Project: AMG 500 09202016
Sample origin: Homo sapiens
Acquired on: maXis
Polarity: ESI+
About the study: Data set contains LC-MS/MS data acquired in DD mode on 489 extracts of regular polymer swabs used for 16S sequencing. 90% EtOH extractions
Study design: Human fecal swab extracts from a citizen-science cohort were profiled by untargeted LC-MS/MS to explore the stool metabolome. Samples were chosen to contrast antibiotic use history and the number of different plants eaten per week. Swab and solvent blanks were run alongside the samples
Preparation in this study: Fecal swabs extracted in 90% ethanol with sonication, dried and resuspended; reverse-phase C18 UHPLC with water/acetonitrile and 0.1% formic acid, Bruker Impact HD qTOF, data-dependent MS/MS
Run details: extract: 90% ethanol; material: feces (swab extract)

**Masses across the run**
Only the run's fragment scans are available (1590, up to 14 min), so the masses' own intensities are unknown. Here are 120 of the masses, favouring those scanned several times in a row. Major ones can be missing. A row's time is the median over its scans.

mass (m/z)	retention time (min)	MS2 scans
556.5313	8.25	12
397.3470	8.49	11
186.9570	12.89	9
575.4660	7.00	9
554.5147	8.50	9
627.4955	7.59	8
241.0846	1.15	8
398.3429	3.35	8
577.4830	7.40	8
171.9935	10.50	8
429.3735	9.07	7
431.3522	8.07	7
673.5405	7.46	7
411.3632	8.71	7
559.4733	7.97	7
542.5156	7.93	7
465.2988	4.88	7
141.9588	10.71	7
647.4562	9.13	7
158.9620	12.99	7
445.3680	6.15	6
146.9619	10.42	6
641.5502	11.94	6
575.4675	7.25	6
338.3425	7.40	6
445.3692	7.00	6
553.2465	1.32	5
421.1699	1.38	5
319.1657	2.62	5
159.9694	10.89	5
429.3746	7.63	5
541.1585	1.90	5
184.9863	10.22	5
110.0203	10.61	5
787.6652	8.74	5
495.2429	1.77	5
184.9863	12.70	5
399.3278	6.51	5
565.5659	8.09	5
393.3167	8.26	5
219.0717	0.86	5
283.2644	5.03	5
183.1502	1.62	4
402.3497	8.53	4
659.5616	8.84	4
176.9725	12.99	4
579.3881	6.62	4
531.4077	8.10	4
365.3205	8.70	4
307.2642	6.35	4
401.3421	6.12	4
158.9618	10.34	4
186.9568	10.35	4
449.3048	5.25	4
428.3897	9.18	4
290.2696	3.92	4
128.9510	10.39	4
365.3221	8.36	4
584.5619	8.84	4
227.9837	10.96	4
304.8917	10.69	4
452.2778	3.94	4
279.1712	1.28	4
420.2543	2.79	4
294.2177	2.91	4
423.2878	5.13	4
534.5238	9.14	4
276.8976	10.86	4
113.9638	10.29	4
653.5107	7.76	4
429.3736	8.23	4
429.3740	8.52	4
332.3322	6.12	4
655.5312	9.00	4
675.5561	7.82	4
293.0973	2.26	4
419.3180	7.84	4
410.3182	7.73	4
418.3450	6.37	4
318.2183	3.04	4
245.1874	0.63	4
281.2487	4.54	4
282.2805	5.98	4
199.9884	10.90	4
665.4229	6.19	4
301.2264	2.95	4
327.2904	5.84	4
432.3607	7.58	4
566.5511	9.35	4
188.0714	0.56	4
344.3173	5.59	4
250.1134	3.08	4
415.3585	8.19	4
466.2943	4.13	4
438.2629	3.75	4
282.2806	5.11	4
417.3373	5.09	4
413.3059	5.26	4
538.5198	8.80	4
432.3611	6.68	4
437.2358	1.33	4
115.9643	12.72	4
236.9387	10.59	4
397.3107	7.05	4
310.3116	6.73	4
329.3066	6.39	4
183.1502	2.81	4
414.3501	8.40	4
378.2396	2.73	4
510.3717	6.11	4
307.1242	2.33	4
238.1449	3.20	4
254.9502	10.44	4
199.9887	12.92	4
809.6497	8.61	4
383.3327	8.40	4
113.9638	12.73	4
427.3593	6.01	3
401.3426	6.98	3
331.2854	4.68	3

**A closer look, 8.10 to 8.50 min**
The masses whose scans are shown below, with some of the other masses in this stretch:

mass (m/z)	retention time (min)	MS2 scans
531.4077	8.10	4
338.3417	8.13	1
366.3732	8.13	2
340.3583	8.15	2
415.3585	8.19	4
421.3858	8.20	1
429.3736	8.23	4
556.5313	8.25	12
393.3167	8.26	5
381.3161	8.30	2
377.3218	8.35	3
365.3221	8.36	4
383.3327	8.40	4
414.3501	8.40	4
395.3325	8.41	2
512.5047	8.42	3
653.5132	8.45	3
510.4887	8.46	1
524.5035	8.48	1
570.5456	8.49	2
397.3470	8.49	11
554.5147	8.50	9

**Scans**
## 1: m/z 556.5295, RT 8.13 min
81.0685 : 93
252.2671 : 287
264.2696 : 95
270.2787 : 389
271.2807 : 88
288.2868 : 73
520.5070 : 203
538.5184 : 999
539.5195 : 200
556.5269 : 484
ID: The ion is C34H70NO4+. This scan alone may not settle the call.
Assigned peaks: 556.5269 = C34H70NO4+ (precursor) | 538.5184 = C34H68NO3+ (H2O lost) | 270.2787 = C17H36NO+ | 264.2696 = C18H34N+

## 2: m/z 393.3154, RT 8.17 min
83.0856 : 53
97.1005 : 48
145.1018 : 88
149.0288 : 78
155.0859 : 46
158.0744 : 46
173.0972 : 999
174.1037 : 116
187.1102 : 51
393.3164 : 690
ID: C28H41O+; most likely C28H40O as [M+H]+. No structure assigned.
Assigned peaks: 393.3164 = C28H41O+ (precursor) | 174.1037 = C12H14O+• | 173.0972 = C12H13O+ | 155.0859 = C12H11+ | 145.1018 = C11H13+ | 97.1005 = C7H13+ | 83.0856 = C6H11+

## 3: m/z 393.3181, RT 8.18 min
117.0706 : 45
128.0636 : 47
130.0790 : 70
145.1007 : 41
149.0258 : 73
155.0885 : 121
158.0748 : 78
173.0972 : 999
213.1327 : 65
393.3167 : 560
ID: C28H41O+; most likely C28H40O as [M+H]+. No structure assigned. This scan alone may not settle the call.
Assigned peaks: 393.3167 = C28H41O+ (precursor) | 173.0972 = C12H13O+ | 145.1007 = C11H13+ | 117.0706 = C9H9+

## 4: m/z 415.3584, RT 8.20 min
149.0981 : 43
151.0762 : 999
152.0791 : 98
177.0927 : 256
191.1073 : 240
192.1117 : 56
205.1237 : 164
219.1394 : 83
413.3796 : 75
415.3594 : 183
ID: Best ion formula, uncertain: C28H47O2+.
Assigned peaks: 415.3594 = C28H47O2+ (precursor) | 219.1394 = C14H19O2+ | 205.1237 = C13H17O2+ | 191.1073 = C12H15O2+ | 177.0927 = C11H13O2+ | 151.0762 = C9H11O2+
Structure candidates for C28H46O2 [M+H]+, most likely first: CC(C)=CCCC(C)CCCC(C)CCCC1(C)CCc2cc(O)c(C)c(C)c2O1 (0.22) | CC(C)=CCCC(C)CCCC(C)CCCC1(C)CCc2c(C)c(O)cc(C)c2O1 (0.13) | none of these (0.65)

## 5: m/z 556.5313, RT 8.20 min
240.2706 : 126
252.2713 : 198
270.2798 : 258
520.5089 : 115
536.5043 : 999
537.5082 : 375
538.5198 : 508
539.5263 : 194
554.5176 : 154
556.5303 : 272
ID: The ion is C34H70NO4+.

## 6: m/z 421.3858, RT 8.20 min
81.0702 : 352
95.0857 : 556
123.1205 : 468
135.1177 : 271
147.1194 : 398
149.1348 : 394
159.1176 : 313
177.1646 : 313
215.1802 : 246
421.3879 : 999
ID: Low-mass fragments fit 159.1176 C12H15+, 135.1177 C10H15+, 95.0857 C7H11+, 81.0702 C6H9+.

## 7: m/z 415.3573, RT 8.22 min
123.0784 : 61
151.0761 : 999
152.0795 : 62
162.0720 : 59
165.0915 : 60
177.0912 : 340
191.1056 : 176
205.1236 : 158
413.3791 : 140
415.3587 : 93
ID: The ion is C28H47O2+.
Assigned peaks: 415.3587 = C28H47O2+ (precursor) | 205.1236 = C13H17O2+ | 177.0912 = C11H13O2+ | 165.0915 = C10H13O2+ | 151.0761 = C9H11O2+
Structure candidates for C28H46O2 [M+H]+, most likely first: CC(C)=CCCC(C)CCCC(C)CCCC1(C)CCc2cc(O)c(C)c(C)c2O1 (0.15) | CC(C)=CCCC(C)CCCC(C)CCCC1(C)CCc2c(C)c(O)cc(C)c2O1 (0.07) | none of these (0.78)

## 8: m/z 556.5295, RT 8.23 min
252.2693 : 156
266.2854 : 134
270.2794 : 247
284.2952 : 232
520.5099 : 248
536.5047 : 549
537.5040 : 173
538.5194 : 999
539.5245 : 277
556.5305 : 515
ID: C34H70NO4+; most likely C34H69NO4 as [M+H]+. No structure assigned.
Assigned peaks: 556.5305 = C34H70NO4+ (precursor) | 538.5194 = C34H68NO3+ (H2O lost) | 520.5099 = C34H66NO2+ (2 H2O lost) | 284.2952 = C18H38NO+ | 270.2794 = C17H36NO+ | 266.2854 = C18H36N+ | 252.2693 = C17H34N+

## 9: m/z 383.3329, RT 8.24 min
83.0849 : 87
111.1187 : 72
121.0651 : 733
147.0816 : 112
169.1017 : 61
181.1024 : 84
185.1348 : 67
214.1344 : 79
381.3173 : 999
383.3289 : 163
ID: The ion is C27H43O+. This scan alone may not settle the call.

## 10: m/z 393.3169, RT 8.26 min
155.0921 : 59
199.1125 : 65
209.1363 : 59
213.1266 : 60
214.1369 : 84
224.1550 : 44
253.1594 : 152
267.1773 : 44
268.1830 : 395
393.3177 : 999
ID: Best ion formula, uncertain: C28H41O+.
Assigned peaks: 393.3177 = C28H41O+ (precursor) | 268.1830 = C19H24O+• | 253.1594 = C18H21O+ | 214.1369 = C15H18O+• | 199.1125 = C14H15O+
Structure candidates, most likely first: C=C1C(c2ccc3c(c2C)C=CC(C)(C)O3)=CC(C)(CCCCCC)CC1(C)C as [M+H]+ (0.14) | Ananstrep C, CC(C)C(C)C=CC(C)C1CCC2C3=C(CCC21C)C1(C)CCC(O)CC12OC2C3O as [M+H-2H2O]+ (0.06) | none of these (0.80)

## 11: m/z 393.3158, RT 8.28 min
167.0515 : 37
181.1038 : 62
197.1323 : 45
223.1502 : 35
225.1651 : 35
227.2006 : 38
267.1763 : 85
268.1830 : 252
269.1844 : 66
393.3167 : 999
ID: Best ion formula, uncertain: C28H41O+. This scan alone may not settle the call.
Assigned peaks: 393.3167 = C28H41O+ (precursor) | 268.1830 = C19H24O+• | 267.1763 = C19H23O+ | 225.1651 = C17H21+ | 223.1502 = C17H19+ | 197.1323 = C15H17+
Structure candidates for C28H40O [M+H]+, most likely first: C=C(C=CC(C)C1CCC2C3=CC=C4CCCCC4(C)C3CCC21C)C(C)C=O (0.22) | C=C1CCC(O)CC1=CC=C1C=CCC2(C)C1CCC2C(C)C=CC(=C)C(C)C (0.08) | none of these (0.70)

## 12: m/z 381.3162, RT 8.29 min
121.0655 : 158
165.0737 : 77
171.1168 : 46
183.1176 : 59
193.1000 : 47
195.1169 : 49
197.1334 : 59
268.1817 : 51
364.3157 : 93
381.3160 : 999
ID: Best ion formula, uncertain: C27H41O+.
Assigned peaks: 381.3160 = C27H41O+ (precursor) | 364.3157 = C27H40+• | 268.1817 = C19H24O+• | 197.1334 = C15H17+ | 195.1169 = C15H15+ | 183.1176 = C14H15+ | 171.1168 = C13H15+ | 121.0655 = C8H9O+
Structure candidates for C27H40O [M+H]+, most likely first: Neoergosterol, CC(C)C(C)C=CC(C)C1CCC2c3ccc4c(c3CCC21C)CCC(O)C4 (0.14) | CC(C)CCCC(C)C1CC=C2C3=C(CCC21C)C1(C)C=CC(=O)CC1CC3 (0.04) | none of these (0.82)

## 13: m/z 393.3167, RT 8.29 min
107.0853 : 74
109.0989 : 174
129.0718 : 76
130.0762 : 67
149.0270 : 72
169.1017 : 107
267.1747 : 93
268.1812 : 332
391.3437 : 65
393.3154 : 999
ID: Best ion formula, uncertain: C28H41O+.

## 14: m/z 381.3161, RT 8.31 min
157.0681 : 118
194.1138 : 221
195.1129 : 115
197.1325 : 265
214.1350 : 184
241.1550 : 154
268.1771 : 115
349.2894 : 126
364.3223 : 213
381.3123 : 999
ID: Precursor loses CH4O to 349.2894.

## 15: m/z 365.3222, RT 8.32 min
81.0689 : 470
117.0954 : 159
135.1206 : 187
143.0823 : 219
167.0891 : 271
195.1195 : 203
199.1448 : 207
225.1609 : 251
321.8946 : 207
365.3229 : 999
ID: Best ion formula, uncertain: C27H41+. This scan alone may not settle the call. Some main peaks are unassigned, so the spectrum may be mixed.

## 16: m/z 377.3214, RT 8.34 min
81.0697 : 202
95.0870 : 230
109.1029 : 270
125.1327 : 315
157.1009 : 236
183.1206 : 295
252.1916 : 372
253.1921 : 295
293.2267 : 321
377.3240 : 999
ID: C28H41+; most likely C28H44O2 as [M+H-2H2O]+. No structure assigned.

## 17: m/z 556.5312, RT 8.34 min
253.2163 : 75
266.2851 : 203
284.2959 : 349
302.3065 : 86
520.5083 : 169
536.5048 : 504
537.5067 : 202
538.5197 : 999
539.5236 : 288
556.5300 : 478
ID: C34H70NO4+; most likely C34H69NO4 as [M+H]+. No structure assigned.
Assigned peaks: 556.5300 = C34H70NO4+ (precursor) | 538.5197 = C34H68NO3+ (H2O lost) | 520.5083 = C34H66NO2+ (2 H2O lost) | 302.3065 = C18H40NO2+ | 284.2959 = C18H38NO+ | 266.2851 = C18H36N+ | 253.2163 = C16H29O2+

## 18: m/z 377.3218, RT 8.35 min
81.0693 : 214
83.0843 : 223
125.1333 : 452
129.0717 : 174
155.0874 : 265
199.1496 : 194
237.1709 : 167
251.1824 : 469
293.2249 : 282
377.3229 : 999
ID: Best ion formula, uncertain: C28H41+. This scan alone may not settle the call.

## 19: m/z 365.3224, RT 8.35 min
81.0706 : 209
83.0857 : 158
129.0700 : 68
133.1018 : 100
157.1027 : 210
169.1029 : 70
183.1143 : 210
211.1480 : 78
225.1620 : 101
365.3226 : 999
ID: Best ion formula, uncertain: C27H41+. This scan alone may not settle the call.

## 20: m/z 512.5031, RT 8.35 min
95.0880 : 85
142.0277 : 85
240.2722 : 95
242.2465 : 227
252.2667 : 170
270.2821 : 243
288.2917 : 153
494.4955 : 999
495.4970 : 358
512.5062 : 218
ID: Tentatively the lipid Cer 32:0;O2 (C32H65NO3, [M+H]+). This scan alone may not settle the call.
Assigned peaks: 512.5062 = C32H66NO3+ (precursor) | 494.4955 = C32H64NO2+ (H2O lost) | 288.2917 = C17H38NO2+

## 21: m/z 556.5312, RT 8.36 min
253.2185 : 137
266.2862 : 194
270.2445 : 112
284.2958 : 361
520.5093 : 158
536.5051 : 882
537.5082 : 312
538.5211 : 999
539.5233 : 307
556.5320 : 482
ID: C34H70NO4+; most likely C34H69NO4 as [M+H]+. No structure assigned. Class: Sphingolipids.
Assigned peaks: 556.5320 = C34H70NO4+ (precursor) | 538.5211 = C34H68NO3+ (H2O lost) | 520.5093 = C34H66NO2+ (2 H2O lost) | 284.2958 = C18H38NO+ | 270.2445 = C16H32NO2+ | 266.2862 = C18H36N+ | 253.2185 = C16H29O2+

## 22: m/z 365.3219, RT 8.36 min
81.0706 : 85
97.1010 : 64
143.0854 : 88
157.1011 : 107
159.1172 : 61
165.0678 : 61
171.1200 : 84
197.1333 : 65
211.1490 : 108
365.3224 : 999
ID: Best ion formula, uncertain: C27H41+.

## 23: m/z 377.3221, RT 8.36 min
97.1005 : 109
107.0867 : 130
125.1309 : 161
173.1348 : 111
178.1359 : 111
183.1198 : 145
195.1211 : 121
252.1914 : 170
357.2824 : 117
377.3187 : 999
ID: Best ion formula, uncertain: C28H41+.

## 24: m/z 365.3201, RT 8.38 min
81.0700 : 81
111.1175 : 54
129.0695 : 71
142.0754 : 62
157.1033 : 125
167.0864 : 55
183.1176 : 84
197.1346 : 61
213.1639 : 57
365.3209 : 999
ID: Best ion formula, uncertain: C27H41+. This scan alone may not settle the call.

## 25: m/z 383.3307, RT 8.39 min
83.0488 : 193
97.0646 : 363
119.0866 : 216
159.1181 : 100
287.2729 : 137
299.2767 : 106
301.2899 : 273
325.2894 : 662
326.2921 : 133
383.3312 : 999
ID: C27H43O+; most likely C27H42O as [M+H]+. No structure assigned.
Assigned peaks: 383.3312 = C27H43O+ (precursor) | 325.2894 = C24H37+ (C3H6O lost) | 301.2899 = C22H37+ (C5H6O lost) | 287.2729 = C21H35+ (C6H8O lost) | 159.1181 = C12H15+ | 119.0866 = C9H11+ | 97.0646 = C6H9O+ | 83.0488 = C5H7O+

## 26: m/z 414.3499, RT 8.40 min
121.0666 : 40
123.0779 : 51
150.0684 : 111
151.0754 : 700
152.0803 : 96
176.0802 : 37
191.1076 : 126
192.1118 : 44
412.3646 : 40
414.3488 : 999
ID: Tentative formulas, best first: C26H44N3O+ 0.09.

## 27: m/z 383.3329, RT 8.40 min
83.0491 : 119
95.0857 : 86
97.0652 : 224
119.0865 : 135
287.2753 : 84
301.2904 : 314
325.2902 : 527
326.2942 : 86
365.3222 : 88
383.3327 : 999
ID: The ion is C27H43O+.
Assigned peaks: 383.3327 = C27H43O+ (precursor) | 365.3222 = C27H41+ (H2O lost) | 325.2902 = C24H37+ (C3H6O lost) | 301.2904 = C22H37+ (C5H6O lost) | 287.2753 = C21H35+ (C6H8O lost) | 119.0865 = C9H11+ | 97.0652 = C6H9O+ | 95.0857 = C7H11+ | 83.0491 = C5H7O+

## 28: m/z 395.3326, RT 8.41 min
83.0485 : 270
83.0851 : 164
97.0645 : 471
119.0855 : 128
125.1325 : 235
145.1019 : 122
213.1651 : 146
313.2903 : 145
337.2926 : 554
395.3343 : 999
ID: Comes out with scan 16, and the two masses fit one molecule, C28H44O2, as [M+H-2H2O]+ there and [M+H-H2O]+ here. The ion is then C28H43O+.
Assigned peaks: 395.3343 = C28H43O+ (precursor) | 313.2903 = C23H37+ (C5H6O lost) | 213.1651 = C16H21+ | 145.1019 = C11H13+ | 125.1325 = C9H17+ | 119.0855 = C9H11+ | 97.0645 = C6H9O+ | 83.0851 = C6H11+ | 83.0485 = C5H7O+
Structure candidates for C28H42O [M+H]+, most likely first: CC(C)C(C)C=CC(C)C1CCC2C3C=CC4=CC(=O)CCC4(C)C3CCC12C (0.32) | CC(C)C(C)C=CC(C)C1CCC2C1CCC1C3(C)CCC(=O)C=C3C=CC21C (0.10) | none of these (0.58)

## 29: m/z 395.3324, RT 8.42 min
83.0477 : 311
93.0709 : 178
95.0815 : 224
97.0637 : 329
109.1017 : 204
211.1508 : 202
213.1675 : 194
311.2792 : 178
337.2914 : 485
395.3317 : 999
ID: Appears at about the same time as scan 16, and together they fit one molecule, C28H44O2, as [M+H-2H2O]+ there and [M+H-H2O]+ here. That would make the ion C28H43O+.

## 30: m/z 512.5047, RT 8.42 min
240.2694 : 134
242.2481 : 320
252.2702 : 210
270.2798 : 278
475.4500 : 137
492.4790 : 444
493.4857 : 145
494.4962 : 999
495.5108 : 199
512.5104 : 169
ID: C32H66NO3+; most likely C32H65NO3 as [M+H]+. No structure assigned.
Assigned peaks: 512.5104 = C32H66NO3+ (precursor) | 494.4962 = C32H64NO2+ (H2O lost) | 270.2798 = C17H36NO+ | 252.2702 = C17H34N+ | 242.2481 = C15H32NO+ | 240.2694 = C16H34N+

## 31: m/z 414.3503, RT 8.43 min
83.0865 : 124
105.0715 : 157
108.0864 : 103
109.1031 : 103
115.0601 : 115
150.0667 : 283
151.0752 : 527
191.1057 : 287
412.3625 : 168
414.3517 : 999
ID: Low-mass fragments fit 83.0865 C6H11+.

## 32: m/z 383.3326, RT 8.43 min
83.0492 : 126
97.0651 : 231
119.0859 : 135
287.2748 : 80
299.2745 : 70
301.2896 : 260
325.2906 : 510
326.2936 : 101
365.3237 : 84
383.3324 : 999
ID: The ion is C27H43O+.
Assigned peaks: 383.3324 = C27H43O+ (precursor) | 365.3237 = C27H41+ (H2O lost) | 325.2906 = C24H37+ (C3H6O lost) | 301.2896 = C22H37+ (C5H6O lost) | 299.2745 = C22H35+ (C5H8O lost) | 287.2748 = C21H35+ (C6H8O lost) | 119.0859 = C9H11+ | 97.0651 = C6H9O+ | 83.0492 = C5H7O+

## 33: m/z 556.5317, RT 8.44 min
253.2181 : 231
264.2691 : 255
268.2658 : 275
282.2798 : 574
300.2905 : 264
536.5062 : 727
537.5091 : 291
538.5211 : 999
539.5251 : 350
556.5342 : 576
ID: C34H70NO4+; most likely C34H69NO4 as [M+H]+. No structure assigned. Class: Sphingolipids.
Assigned peaks: 556.5342 = C34H70NO4+ (precursor) | 538.5211 = C34H68NO3+ (H2O lost) | 300.2905 = C18H38NO2+ | 282.2798 = C18H36NO+ | 268.2658 = C17H34NO+ | 264.2691 = C18H34N+ | 253.2181 = C16H29O2+

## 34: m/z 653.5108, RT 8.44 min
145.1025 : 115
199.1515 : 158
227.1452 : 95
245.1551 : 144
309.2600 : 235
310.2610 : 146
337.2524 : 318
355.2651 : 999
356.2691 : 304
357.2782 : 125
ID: C42H69O5+; most likely C42H68O5 as [M+H]+. No structure assigned.
Assigned peaks: 357.2782 = C24H37O2+ | 355.2651 = C24H35O2+ | 337.2524 = C24H33O+ | 309.2600 = C23H33+ | 245.1551 = C16H21O2+ | 227.1452 = C16H19O+ | 145.1025 = C11H13+
Structure candidates for C42H68O5 [M+H]+, most likely first: CCCCCC=CCC=CCCCCCCCC(=O)OC1CCC2(C)C(CCC3C2CC(=O)C2(C)C(C(C)CCC(=O)O)CCC32)C1 (in silico) (0.21) | none of these (0.79)

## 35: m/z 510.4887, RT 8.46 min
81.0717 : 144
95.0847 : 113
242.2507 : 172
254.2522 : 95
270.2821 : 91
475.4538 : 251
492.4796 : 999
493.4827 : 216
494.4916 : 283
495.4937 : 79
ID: C32H64NO3+; most likely C32H63NO3 as [M+H]+. No structure assigned. This scan alone may not settle the call.
Assigned peaks: 492.4796 = C32H62NO2+ (H2O lost) | 475.4538 = C32H59O2+ (H2O + NH3 lost)

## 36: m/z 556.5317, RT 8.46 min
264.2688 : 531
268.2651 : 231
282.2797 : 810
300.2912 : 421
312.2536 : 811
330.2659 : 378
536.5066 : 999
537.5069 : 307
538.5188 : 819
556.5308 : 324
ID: The ion is C34H70NO4+. Class: Sphingolipids.
Assigned peaks: 556.5308 = C34H70NO4+ (precursor) | 538.5188 = C34H68NO3+ (H2O lost) | 330.2659 = C18H36NO4+ | 300.2912 = C18H38NO2+ | 282.2797 = C18H36NO+ | 268.2651 = C17H34NO+ | 264.2688 = C18H34N+

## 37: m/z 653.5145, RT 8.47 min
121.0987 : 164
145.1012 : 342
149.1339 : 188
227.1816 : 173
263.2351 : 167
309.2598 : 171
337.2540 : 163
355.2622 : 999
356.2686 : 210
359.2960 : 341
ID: C42H69O5+; most likely C42H68O5 as [M+H]+. No structure assigned. This scan alone may not settle the call.
Assigned peaks: 359.2960 = C24H39O2+ | 355.2622 = C24H35O2+ | 337.2540 = C24H33O+ | 309.2598 = C23H33+ | 227.1816 = C17H23+ | 149.1339 = C11H17+ | 145.1012 = C11H13+
Structure candidates for C42H68O5 [M+H]+, most likely first: CCCCCC=CCC=CCCCCCCCC(=O)OC1CCC2(C)C(CCC3C2CC(=O)C2(C)C(C(C)CCC(=O)O)CCC32)C1 (in silico) (0.17) | none of these (0.83)

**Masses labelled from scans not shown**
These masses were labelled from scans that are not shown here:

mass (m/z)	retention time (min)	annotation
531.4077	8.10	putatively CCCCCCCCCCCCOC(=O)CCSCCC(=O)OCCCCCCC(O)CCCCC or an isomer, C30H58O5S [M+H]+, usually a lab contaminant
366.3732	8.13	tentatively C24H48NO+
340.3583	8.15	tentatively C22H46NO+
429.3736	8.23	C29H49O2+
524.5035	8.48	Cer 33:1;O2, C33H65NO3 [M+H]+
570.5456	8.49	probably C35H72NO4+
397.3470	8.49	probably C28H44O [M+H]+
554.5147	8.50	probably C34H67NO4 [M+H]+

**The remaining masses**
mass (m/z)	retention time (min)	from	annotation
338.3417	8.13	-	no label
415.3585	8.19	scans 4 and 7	tentatively C28H47O2+
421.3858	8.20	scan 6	no label
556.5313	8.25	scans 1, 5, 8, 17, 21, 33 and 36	probably C34H69NO4 [M+H]+
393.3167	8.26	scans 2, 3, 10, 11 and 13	probably C28H40O [M+H]+
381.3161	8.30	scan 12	tentatively C27H41O+
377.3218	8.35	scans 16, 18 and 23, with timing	probably [M+H-H2O]+ of the molecule that gives 395.3325 (C28H42O)
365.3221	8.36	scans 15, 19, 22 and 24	tentatively C27H41+ (the spectrum may be mixed)
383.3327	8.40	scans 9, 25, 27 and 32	probably C27H42O [M+H]+
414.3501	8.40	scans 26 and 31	no label
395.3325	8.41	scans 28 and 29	probably C28H42O [M+H]+
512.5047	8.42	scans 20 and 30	tentatively Cer 32:0;O2, C32H65NO3 [M+H]+
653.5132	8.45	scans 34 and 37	probably C42H68O5 [M+H]+
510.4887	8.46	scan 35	probably C32H63NO3 [M+H]+

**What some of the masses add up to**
- At 8.41 min, 2 masses probably come from one molecule, C28H42O: 395.3325 [M+H]+ and 377.3218 [M+H-H2O]+.